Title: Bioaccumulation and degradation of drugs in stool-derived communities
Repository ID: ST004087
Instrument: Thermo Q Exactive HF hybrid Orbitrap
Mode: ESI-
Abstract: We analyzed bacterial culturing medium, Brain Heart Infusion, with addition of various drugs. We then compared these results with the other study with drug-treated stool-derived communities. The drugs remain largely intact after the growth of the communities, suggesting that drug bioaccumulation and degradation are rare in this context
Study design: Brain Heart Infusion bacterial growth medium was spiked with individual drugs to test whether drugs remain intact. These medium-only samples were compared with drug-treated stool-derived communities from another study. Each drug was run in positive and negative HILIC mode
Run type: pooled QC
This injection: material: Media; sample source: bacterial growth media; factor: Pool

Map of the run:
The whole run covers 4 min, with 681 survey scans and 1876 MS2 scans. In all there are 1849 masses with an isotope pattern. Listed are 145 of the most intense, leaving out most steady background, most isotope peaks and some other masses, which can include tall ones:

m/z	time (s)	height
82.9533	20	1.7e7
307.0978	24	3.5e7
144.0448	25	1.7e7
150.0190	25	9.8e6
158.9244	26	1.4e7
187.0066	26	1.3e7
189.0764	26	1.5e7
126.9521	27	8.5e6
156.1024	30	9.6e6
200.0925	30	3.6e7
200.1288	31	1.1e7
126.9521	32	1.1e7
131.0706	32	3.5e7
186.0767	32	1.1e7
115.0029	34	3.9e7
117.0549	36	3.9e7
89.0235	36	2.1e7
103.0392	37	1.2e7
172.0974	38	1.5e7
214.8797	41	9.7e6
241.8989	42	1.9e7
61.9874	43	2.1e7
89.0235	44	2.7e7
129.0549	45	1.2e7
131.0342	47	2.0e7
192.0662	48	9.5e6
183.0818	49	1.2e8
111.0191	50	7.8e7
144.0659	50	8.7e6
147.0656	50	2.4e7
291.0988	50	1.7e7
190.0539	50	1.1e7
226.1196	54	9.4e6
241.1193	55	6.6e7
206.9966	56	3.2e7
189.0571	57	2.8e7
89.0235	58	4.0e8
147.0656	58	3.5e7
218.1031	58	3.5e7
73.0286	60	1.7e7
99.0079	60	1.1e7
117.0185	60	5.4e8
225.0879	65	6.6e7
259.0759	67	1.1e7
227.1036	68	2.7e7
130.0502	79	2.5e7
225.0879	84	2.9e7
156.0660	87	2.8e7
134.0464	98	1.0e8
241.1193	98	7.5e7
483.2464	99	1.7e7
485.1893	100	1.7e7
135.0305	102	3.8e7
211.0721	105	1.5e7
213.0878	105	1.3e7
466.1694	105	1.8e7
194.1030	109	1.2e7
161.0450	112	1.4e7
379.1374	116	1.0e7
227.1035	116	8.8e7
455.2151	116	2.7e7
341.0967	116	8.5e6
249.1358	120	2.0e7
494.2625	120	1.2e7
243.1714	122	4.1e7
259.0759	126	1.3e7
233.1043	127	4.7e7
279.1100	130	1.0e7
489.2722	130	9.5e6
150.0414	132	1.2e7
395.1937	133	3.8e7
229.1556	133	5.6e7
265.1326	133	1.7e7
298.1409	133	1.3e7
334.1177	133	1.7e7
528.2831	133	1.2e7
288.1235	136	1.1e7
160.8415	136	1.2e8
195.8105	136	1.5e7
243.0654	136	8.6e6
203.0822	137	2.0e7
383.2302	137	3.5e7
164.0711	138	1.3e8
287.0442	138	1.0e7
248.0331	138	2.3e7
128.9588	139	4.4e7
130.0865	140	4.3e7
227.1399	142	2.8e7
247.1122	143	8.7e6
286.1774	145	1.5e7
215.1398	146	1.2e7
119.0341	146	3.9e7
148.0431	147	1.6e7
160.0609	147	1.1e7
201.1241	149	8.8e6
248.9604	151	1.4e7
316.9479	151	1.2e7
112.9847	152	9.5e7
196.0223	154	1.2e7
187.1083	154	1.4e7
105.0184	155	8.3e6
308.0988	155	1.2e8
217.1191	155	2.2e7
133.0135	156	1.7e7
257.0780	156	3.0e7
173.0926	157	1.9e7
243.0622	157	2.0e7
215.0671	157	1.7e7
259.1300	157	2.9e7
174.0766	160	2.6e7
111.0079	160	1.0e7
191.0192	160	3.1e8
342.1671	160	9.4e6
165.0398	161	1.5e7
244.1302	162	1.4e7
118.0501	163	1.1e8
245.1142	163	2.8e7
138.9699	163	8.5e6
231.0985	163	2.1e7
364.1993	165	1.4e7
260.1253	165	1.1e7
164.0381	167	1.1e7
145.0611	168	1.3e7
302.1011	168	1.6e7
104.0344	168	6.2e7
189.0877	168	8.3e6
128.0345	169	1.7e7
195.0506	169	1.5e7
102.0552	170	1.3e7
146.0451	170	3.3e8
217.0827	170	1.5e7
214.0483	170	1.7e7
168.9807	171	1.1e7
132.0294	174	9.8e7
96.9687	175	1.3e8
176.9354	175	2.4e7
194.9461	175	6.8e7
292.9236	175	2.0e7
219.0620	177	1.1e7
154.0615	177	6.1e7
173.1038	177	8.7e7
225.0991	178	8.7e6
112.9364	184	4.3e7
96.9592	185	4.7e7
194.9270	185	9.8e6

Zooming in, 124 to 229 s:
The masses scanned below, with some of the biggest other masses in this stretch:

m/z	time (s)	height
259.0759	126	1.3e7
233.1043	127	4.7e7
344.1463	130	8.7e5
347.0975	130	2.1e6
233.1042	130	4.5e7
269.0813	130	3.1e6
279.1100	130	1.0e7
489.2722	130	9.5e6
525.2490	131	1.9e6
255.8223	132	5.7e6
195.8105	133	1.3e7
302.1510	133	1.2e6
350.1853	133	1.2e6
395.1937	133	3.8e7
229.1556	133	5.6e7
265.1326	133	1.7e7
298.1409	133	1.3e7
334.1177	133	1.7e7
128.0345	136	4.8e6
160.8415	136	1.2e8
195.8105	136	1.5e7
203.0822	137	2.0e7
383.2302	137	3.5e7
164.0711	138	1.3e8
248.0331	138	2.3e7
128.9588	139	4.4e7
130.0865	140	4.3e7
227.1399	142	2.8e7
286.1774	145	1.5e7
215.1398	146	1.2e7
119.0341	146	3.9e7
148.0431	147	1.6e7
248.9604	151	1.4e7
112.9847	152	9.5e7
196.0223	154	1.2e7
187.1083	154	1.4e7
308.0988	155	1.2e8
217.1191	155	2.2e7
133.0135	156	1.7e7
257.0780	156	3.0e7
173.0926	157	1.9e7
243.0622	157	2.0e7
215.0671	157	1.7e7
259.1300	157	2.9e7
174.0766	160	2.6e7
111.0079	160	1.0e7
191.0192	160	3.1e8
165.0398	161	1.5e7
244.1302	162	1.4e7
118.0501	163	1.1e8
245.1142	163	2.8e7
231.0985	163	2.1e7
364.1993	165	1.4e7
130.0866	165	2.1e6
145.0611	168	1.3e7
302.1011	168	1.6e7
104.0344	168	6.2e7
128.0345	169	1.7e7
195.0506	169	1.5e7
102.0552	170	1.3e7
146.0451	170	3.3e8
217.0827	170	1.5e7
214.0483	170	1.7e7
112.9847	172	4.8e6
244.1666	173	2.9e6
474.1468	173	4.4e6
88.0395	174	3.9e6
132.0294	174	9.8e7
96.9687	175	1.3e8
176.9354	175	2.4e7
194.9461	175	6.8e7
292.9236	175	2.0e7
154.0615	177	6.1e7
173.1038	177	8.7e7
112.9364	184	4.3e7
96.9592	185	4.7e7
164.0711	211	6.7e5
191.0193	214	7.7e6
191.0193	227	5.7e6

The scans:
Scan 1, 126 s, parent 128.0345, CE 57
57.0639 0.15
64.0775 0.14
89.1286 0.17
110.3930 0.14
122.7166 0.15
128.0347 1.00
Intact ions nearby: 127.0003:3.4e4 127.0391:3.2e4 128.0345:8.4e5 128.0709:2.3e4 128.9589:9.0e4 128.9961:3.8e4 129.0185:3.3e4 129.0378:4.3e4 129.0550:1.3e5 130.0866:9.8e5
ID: Ion formula C5H6NO3-; adduct and structure open. This scan alone may not settle the call.

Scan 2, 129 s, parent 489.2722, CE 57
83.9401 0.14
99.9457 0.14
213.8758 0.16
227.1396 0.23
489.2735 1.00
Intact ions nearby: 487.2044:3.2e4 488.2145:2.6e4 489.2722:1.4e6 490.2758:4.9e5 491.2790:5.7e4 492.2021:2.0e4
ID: Best ion formula, uncertain: C25H37N4O6-. This scan alone may not settle the call.

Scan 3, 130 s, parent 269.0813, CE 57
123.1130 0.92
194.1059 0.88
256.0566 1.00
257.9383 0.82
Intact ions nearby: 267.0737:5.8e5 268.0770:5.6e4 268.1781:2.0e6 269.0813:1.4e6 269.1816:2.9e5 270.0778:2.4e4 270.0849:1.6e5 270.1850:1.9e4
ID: Ion formula C11H14ClN4O2-; adduct and structure open. Another ion of the same compound would help confirm this. Much of the strong signal is not assigned to this ion.

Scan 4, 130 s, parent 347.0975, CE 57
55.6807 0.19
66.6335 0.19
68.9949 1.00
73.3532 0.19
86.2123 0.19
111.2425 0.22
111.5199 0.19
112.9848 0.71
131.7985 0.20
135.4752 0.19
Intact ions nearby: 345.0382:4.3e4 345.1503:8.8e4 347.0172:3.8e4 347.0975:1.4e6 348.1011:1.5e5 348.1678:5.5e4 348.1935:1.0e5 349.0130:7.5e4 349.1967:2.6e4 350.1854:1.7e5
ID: Appears at about the same time as scan 3, and together they fit one molecule, C11H14N4O2, as [M+Cl]- there and [M+CF3COO]- here. From this scan alone: Ion formula C13H16N4NaO6-; adduct and structure open. Another ion of the same compound would help confirm this.
Assigned peaks: 68.9949 = CH2NaO2-; 112.9848 = C2H2NaO4-

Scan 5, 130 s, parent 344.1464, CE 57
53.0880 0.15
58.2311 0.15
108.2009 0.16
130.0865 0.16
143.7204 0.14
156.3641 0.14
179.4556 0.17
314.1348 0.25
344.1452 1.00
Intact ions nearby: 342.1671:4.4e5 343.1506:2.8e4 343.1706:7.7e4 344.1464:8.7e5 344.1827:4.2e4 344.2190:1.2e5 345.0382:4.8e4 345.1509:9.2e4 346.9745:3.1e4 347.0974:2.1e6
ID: Ion formula C14H22N3O7-; adduct and structure open. Another ion of the same compound would help confirm this.

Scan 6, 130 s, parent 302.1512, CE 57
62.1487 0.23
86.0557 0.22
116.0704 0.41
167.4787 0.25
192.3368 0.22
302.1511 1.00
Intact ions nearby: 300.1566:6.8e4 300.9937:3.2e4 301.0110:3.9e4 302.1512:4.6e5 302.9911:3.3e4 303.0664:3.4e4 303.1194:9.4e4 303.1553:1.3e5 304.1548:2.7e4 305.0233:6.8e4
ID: Ion formula C16H20N3O3-; adduct and structure open. This scan alone may not settle the call.

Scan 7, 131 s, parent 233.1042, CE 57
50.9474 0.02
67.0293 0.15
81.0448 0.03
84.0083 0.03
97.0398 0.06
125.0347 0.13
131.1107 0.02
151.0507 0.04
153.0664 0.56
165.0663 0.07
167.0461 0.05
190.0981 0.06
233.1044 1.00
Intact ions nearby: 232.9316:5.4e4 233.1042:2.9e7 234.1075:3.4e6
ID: Appears at about the same time as scan 3, and the two masses fit one molecule, C11H14N4O2, as [M+Cl]- there and [M-H]- here. C11H14N4O2, seen as [M-H]-. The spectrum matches Cyclo(his-pro), O=C1NC(Cc2cnc[nH]2)C(=O)N2CCCC12 (MSI level 2).
Assigned peaks: 67.0293 = C3H3N2-; 81.0448 = C4H5N2- (*Cc1cnc[nH]1); 84.0083 = C3H2NO2-; 97.0398 = C4H5N2O-; 125.0347 = C5H5N2O2-; 151.0507 = C7H7N2O2- (*C1NC(=O)C2CCCN2C1=O); 153.0664 = C7H9N2O2- (*C1NC(=O)C2CCCN2C1=O); 165.0663 = C8H9N2O2- (*CC1NC(=O)C2CCCN2C1=O); 190.0981 = C10H12N3O- (loss of HNCO); 233.1044 = precursor

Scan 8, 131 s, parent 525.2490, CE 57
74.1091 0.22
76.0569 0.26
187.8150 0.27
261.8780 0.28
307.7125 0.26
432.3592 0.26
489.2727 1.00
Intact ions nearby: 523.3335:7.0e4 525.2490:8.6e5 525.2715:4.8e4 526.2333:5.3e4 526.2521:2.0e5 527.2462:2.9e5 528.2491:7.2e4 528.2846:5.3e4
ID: Best ion formula, uncertain: C25H38ClN4O6-. Another ion of the same compound would help confirm this. Much of the strong signal is not assigned to this ion.

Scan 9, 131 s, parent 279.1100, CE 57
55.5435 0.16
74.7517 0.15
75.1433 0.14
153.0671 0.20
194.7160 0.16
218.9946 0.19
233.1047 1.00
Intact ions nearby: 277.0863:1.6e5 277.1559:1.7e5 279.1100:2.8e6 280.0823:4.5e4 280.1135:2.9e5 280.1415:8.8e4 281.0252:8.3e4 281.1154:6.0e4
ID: Elutes with scan 7, and together they fit one molecule, C11H14N4O2, as [M-H]- there and [M+HCOO]- here. So this ion is probably C12H15N4O4-.
Assigned peaks: 153.0671 = C7H9N2O2-; 233.1047 = C11H13N4O2- (loss of CH2O2)

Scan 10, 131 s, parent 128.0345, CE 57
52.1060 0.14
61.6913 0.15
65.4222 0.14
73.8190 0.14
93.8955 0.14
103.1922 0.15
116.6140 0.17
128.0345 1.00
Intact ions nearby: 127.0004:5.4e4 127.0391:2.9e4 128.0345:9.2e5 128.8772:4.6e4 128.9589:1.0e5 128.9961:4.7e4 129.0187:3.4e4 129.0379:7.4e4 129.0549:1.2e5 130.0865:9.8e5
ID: Ion formula C5H6NO3-; adduct and structure open. This scan alone may not settle the call. Much of the strong signal is not assigned to this ion.

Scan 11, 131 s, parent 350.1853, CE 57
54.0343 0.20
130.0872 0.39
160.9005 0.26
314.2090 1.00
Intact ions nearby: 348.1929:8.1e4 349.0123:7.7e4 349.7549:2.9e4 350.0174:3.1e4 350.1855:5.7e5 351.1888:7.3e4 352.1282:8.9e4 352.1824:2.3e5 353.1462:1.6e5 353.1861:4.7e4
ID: Ion C15H29ClN3O4-, likely [M+Cl]- of C15H29N3O4; structure open. This scan alone may not settle the call.
Candidates for C15H29N3O4 [M+Cl]-, with the chance of each: Leu-Leu-Ala, CC(C)CC(N)C(=O)NC(CC(C)C)C(=O)NC(C)C(=O)O (0.08); Ile-Ile-Ala, CCC(C)C(N)C(=O)NC(C(=O)NC(C)C(=O)O)C(C)CC (0.06); Leu-Ile-Ala, CCC(C)C(NC(=O)C(N)CC(C)C)C(=O)NC(C)C(=O)O (0.04); Ile-Leu-Ala, CCC(C)C(N)C(=O)NC(CC(C)C)C(=O)NC(C)C(=O)O (0.03); Ile-Ala-Leu, CCC(C)C(N)C(=O)NC(C)C(=O)NC(CC(C)C)C(=O)O (0.03); other (0.76)
Assigned peaks: 54.0343 = C3H4N-; 130.0872 = C6H12NO2-; 314.2090 = C15H28N3O4- (loss of HCl)

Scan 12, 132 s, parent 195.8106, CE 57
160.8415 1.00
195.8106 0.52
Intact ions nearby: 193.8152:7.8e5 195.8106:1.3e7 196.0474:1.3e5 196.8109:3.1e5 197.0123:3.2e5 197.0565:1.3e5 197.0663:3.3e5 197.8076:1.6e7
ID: Likely inorganic or metal-containing ion. This scan alone may not settle the call.

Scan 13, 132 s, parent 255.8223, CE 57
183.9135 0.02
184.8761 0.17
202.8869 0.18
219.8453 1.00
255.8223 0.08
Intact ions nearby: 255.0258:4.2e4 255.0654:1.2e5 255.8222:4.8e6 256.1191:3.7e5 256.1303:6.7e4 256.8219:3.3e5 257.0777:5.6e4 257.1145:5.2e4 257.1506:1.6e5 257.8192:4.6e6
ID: Likely inorganic or metal-containing ion.

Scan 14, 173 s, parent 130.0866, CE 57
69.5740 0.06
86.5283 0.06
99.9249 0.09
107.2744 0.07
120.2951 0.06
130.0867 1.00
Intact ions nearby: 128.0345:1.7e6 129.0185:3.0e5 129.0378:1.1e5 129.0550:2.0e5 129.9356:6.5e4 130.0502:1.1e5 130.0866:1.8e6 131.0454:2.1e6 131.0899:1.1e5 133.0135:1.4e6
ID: Best ion formula, uncertain: C6H12NO2-. This scan alone may not settle the call.

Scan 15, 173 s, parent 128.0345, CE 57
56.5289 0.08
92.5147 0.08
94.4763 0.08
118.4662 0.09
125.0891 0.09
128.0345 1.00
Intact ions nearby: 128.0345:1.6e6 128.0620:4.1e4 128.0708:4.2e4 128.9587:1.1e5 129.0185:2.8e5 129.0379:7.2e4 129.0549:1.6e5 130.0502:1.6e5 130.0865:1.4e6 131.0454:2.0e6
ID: Ion formula C5H6NO3-; adduct and structure open. Another ion of the same compound would help confirm this.

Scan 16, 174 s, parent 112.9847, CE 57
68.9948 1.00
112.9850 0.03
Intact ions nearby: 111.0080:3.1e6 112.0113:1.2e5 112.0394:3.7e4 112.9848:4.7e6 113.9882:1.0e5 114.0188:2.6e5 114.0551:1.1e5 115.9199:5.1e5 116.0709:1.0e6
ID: Ion C2F3O2-, likely [M-H]- of C2HF3O2; structure open. This scan alone may not settle the call.
Candidates for C2HF3O2 [M-H]-, with the chance of each: Trifluoroacetic acid, O=C(O)C(F)(F)F (0.43); 2,2-difluoro-2-hydroxyacetyl fluoride, O=C(F)C(O)(F)F (0.04); other (0.53)
Assigned peaks: 68.9948 = CF3- (loss of CO2); 112.9850 = precursor

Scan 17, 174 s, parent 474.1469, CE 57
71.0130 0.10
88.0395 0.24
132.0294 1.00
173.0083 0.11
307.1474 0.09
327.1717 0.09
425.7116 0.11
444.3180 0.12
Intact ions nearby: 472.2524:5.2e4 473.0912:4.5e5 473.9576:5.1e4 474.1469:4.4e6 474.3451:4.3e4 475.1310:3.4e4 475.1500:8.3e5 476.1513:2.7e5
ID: No formula scored well. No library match.

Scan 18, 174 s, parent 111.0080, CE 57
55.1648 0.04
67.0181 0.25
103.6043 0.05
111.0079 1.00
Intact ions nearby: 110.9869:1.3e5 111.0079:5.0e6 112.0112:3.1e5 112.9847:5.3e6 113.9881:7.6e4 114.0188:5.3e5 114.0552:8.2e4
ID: Ion C5H3O3-, likely [M-H]- of C5H4O3; structure open. This scan alone may not settle the call.
Candidates for C5H4O3 [M-H]-, with the chance of each: 3-Furoic acid, O=C(O)c1ccoc1 (0.37); other (0.63)
Assigned peaks: 67.0181 = C4H3O- (loss of CO2); 111.0079 = precursor

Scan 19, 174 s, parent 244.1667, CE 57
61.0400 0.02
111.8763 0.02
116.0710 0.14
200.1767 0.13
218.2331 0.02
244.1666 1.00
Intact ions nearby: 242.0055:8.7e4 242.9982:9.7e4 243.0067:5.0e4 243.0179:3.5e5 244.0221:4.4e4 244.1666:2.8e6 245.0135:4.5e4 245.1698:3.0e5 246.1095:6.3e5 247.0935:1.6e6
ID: Ion C11H22N3O3-, likely [M-H]- of C11H23N3O3; structure open.
Candidates for C11H23N3O3 [M-H]-, with the chance of each: Lysylvaline, CC(C)C(NC(=O)C(N)CCCCN)C(=O)O (0.20); other (0.80)
Assigned peaks: 116.0710 = C5H10NO2-; 200.1767 = C10H22N3O- (loss of CO2); 244.1666 = precursor

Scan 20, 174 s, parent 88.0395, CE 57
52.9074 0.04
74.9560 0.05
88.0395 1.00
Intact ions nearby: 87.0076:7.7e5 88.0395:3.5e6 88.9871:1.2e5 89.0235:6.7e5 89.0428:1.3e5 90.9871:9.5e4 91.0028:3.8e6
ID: Ion formula C3H6NO2-; adduct and structure open. May be an in-source fragment.

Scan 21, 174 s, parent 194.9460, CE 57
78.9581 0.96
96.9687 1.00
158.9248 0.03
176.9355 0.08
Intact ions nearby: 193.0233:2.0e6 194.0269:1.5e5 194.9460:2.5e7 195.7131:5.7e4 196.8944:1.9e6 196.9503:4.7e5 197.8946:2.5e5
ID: Likely inorganic or metal-containing ion.

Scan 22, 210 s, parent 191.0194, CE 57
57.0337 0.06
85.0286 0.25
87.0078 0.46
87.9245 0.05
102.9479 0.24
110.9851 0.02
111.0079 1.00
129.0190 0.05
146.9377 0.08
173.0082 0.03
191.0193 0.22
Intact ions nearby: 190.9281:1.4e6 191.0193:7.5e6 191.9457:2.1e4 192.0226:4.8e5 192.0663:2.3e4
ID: [M-H]- of Citric acid (C6H8O7); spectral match. O=C(O)CC(O)(CC(=O)O)C(=O)O.
Assigned peaks: 57.0337 = C3H5O-; 85.0286 = C4H5O2-; 87.0078 = C3H3O3-; 111.0079 = C5H3O3- (loss of CH4O4); 129.0190 = C5H5O4- (loss of CH2O3); 173.0082 = C6H5O6- (loss of H2O); 191.0193 = precursor

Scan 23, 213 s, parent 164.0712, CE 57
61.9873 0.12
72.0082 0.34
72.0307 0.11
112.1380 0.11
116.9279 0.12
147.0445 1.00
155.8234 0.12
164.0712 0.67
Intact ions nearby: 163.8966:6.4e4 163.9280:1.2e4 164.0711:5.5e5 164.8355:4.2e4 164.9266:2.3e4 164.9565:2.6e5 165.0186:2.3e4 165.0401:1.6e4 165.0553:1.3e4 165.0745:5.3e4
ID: Ion formula C9H10NO2-; adduct and structure open. Class: Carboxylic acids and derivatives.
Assigned peaks: 72.0082 = C2H2NO2- (loss of C7H8); 147.0445 = C9H7O2- (loss of NH3); 164.0712 = precursor

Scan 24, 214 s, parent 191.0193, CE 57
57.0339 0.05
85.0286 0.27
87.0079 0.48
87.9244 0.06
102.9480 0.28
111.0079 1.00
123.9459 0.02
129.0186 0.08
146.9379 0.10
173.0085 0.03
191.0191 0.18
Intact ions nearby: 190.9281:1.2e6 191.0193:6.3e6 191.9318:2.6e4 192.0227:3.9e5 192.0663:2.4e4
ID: Neutral formula C6H8O7 ([M-H]-); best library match Citric acid, SMILES O=C(O)CC(O)(CC(=O)O)C(=O)O.
Assigned peaks: 57.0339 = C3H5O-; 85.0286 = C4H5O2-; 87.0079 = C3H3O3-; 111.0079 = C5H3O3- (loss of CH4O4); 129.0186 = C5H5O4- (loss of CH2O3); 173.0085 = C6H5O6- (loss of H2O); 191.0191 = precursor

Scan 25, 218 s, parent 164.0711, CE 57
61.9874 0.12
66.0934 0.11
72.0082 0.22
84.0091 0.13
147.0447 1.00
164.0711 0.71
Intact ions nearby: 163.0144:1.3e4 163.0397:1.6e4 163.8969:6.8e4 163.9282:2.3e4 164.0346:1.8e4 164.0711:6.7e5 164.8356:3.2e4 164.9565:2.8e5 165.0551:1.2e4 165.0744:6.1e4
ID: Ion formula C9H10NO2-; adduct and structure open.
Assigned peaks: 72.0082 = C2H2NO2- (loss of C7H8); 84.0091 = C3H2NO2- (loss of C6H8); 147.0447 = C9H7O2- (loss of NH3); 164.0711 = precursor

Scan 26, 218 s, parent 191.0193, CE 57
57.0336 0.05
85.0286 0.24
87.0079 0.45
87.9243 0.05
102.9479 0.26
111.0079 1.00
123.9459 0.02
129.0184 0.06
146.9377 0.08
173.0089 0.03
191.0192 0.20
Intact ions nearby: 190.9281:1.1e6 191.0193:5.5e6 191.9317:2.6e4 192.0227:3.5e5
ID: Neutral formula C6H8O7 ([M-H]-); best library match Citric acid, SMILES O=C(O)CC(O)(CC(=O)O)C(=O)O.
Assigned peaks: 57.0336 = C3H5O-; 85.0286 = C4H5O2-; 87.0079 = C3H3O3-; 111.0079 = C5H3O3- (loss of CH4O4); 129.0184 = C5H5O4- (loss of CH2O3); 173.0089 = C6H5O6- (loss of H2O); 191.0192 = precursor

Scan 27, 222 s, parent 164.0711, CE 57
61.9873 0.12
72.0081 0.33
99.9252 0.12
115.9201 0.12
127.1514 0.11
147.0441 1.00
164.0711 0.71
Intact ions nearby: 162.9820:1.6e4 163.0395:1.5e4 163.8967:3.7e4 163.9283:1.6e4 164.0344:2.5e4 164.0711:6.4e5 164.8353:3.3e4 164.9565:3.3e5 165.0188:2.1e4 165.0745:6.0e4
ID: Ion formula C9H10NO2-; adduct and structure open. Class: Carboxylic acids and derivatives.
Assigned peaks: 72.0081 = C2H2NO2- (loss of C7H8); 147.0441 = C9H7O2- (loss of NH3); 164.0711 = precursor

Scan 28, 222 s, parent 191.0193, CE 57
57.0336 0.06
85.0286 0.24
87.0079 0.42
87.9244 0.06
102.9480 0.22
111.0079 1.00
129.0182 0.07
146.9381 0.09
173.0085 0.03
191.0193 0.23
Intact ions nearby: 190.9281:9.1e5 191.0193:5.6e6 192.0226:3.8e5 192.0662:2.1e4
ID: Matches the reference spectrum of Citric acid. Formula C6H8O7, ion [M-H]-, structure O=C(O)CC(O)(CC(=O)O)C(=O)O.
Assigned peaks: 57.0336 = C3H5O-; 85.0286 = C4H5O2-; 87.0079 = C3H3O3-; 111.0079 = C5H3O3- (loss of CH4O4); 129.0182 = C5H5O4- (loss of CH2O3); 173.0085 = C6H5O6- (loss of H2O); 191.0193 = precursor

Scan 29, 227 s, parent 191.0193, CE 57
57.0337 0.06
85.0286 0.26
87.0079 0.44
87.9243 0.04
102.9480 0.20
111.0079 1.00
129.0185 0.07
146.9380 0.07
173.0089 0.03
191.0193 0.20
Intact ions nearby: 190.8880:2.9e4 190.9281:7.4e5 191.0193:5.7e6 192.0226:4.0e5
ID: [M-H]- of Citric acid (C6H8O7); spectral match. O=C(O)CC(O)(CC(=O)O)C(=O)O.
Assigned peaks: 57.0337 = C3H5O-; 85.0286 = C4H5O2-; 87.0079 = C3H3O3-; 111.0079 = C5H3O3- (loss of CH4O4); 129.0185 = C5H5O4- (loss of CH2O3); 173.0089 = C6H5O6- (loss of H2O); 191.0193 = precursor

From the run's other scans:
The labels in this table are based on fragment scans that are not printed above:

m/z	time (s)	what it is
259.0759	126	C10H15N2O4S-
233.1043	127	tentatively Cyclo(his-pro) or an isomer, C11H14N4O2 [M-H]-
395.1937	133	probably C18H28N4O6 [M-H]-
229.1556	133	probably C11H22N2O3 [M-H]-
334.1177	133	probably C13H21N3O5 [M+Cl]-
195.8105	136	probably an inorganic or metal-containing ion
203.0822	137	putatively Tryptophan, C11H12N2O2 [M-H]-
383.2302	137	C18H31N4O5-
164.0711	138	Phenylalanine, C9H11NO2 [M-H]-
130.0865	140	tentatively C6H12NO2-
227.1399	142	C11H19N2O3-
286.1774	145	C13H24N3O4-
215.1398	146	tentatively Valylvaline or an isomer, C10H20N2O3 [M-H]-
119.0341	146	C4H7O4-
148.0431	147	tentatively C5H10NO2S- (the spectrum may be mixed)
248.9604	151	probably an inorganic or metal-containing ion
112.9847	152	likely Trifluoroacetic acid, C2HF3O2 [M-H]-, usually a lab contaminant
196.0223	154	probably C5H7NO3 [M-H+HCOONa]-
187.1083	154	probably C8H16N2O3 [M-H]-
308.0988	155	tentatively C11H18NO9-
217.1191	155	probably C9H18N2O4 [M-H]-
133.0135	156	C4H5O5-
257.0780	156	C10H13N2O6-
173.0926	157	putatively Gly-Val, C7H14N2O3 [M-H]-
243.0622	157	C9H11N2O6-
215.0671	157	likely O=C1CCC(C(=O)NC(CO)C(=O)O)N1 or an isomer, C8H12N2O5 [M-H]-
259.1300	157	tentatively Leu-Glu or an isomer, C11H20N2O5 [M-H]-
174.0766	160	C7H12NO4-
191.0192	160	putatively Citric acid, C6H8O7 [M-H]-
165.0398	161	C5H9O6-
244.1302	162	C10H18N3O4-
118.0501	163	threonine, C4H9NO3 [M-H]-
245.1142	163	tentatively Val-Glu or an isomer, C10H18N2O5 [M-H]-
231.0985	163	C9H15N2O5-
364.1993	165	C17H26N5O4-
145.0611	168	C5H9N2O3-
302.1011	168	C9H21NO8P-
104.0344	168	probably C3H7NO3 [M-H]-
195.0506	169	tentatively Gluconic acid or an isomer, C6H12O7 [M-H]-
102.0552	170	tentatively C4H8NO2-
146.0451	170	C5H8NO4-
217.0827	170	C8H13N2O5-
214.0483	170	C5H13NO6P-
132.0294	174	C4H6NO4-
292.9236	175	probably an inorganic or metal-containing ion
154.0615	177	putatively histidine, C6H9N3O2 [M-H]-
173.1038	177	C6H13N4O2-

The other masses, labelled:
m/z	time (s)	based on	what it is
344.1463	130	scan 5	probably C14H22N3O7-
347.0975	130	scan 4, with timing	probably C13H16N4NaO6-, though it may just be [M+CF3COO]- of the molecule that gives 233.1042 (putatively Cyclo(his-pro))
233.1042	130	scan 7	putatively Cyclo(his-pro), C11H14N4O2 [M-H]-
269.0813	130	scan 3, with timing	probably [M+Cl]- of the molecule that gives 233.1042 (putatively Cyclo(his-pro))
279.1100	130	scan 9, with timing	probably [M+HCOO]- of the molecule that gives 233.1042 (putatively Cyclo(his-pro))
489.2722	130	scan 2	tentatively C25H37N4O6-
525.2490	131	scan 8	tentatively C25H38ClN4O6- (the spectrum may be mixed)
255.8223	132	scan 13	probably an inorganic or metal-containing ion
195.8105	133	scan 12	probably an inorganic or metal-containing ion
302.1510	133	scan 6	probably C16H20N3O3-
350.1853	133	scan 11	probably C15H29N3O4 [M+Cl]-
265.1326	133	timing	probably [M+Cl]- of the molecule that gives 229.1556 (C11H22N2O3)
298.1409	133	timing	probably [M-H]- of the molecule that gives 334.1177 (C13H21N3O5)
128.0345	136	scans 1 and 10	probably C5H6NO3-
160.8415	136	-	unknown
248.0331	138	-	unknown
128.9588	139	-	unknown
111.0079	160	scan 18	probably C5H4O3 [M-H]-
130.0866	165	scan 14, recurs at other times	tentatively C6H12NO2- (perhaps background, or a peak's tail)
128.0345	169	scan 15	probably C5H6NO3-
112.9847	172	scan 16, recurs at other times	probably C2HF3O2 [M-H]- (perhaps background, or a peak's tail)
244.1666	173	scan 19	probably C11H23N3O3 [M-H]-
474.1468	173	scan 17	unknown
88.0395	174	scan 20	probably C3H6NO2-
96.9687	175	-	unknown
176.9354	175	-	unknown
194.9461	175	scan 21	probably an inorganic or metal-containing ion
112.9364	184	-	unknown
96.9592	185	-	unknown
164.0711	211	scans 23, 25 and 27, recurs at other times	C9H10NO2- (perhaps background, or a peak's tail)
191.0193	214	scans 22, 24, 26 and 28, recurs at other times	putatively Citric acid, C6H8O7 [M-H]- (perhaps background, or a peak's tail)
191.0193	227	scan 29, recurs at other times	putatively Citric acid, C6H8O7 [M-H]- (perhaps background, or a peak's tail)

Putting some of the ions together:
- At 130 s, 3 masses probably come from one molecule, putatively Cyclo(his-pro) (C11H14N4O2): 233.1042 [M-H]-, 279.1100 [M+HCOO]- and 269.0813 [M+Cl]-.
- At 133 s, 2 masses probably come from one molecule, C11H22N2O3: 229.1556 [M-H]- and 265.1326 [M+Cl]-.
- At 133 s, 2 masses probably come from one molecule, C13H21N3O5: 334.1177 [M+Cl]- and 298.1409 [M-H]-.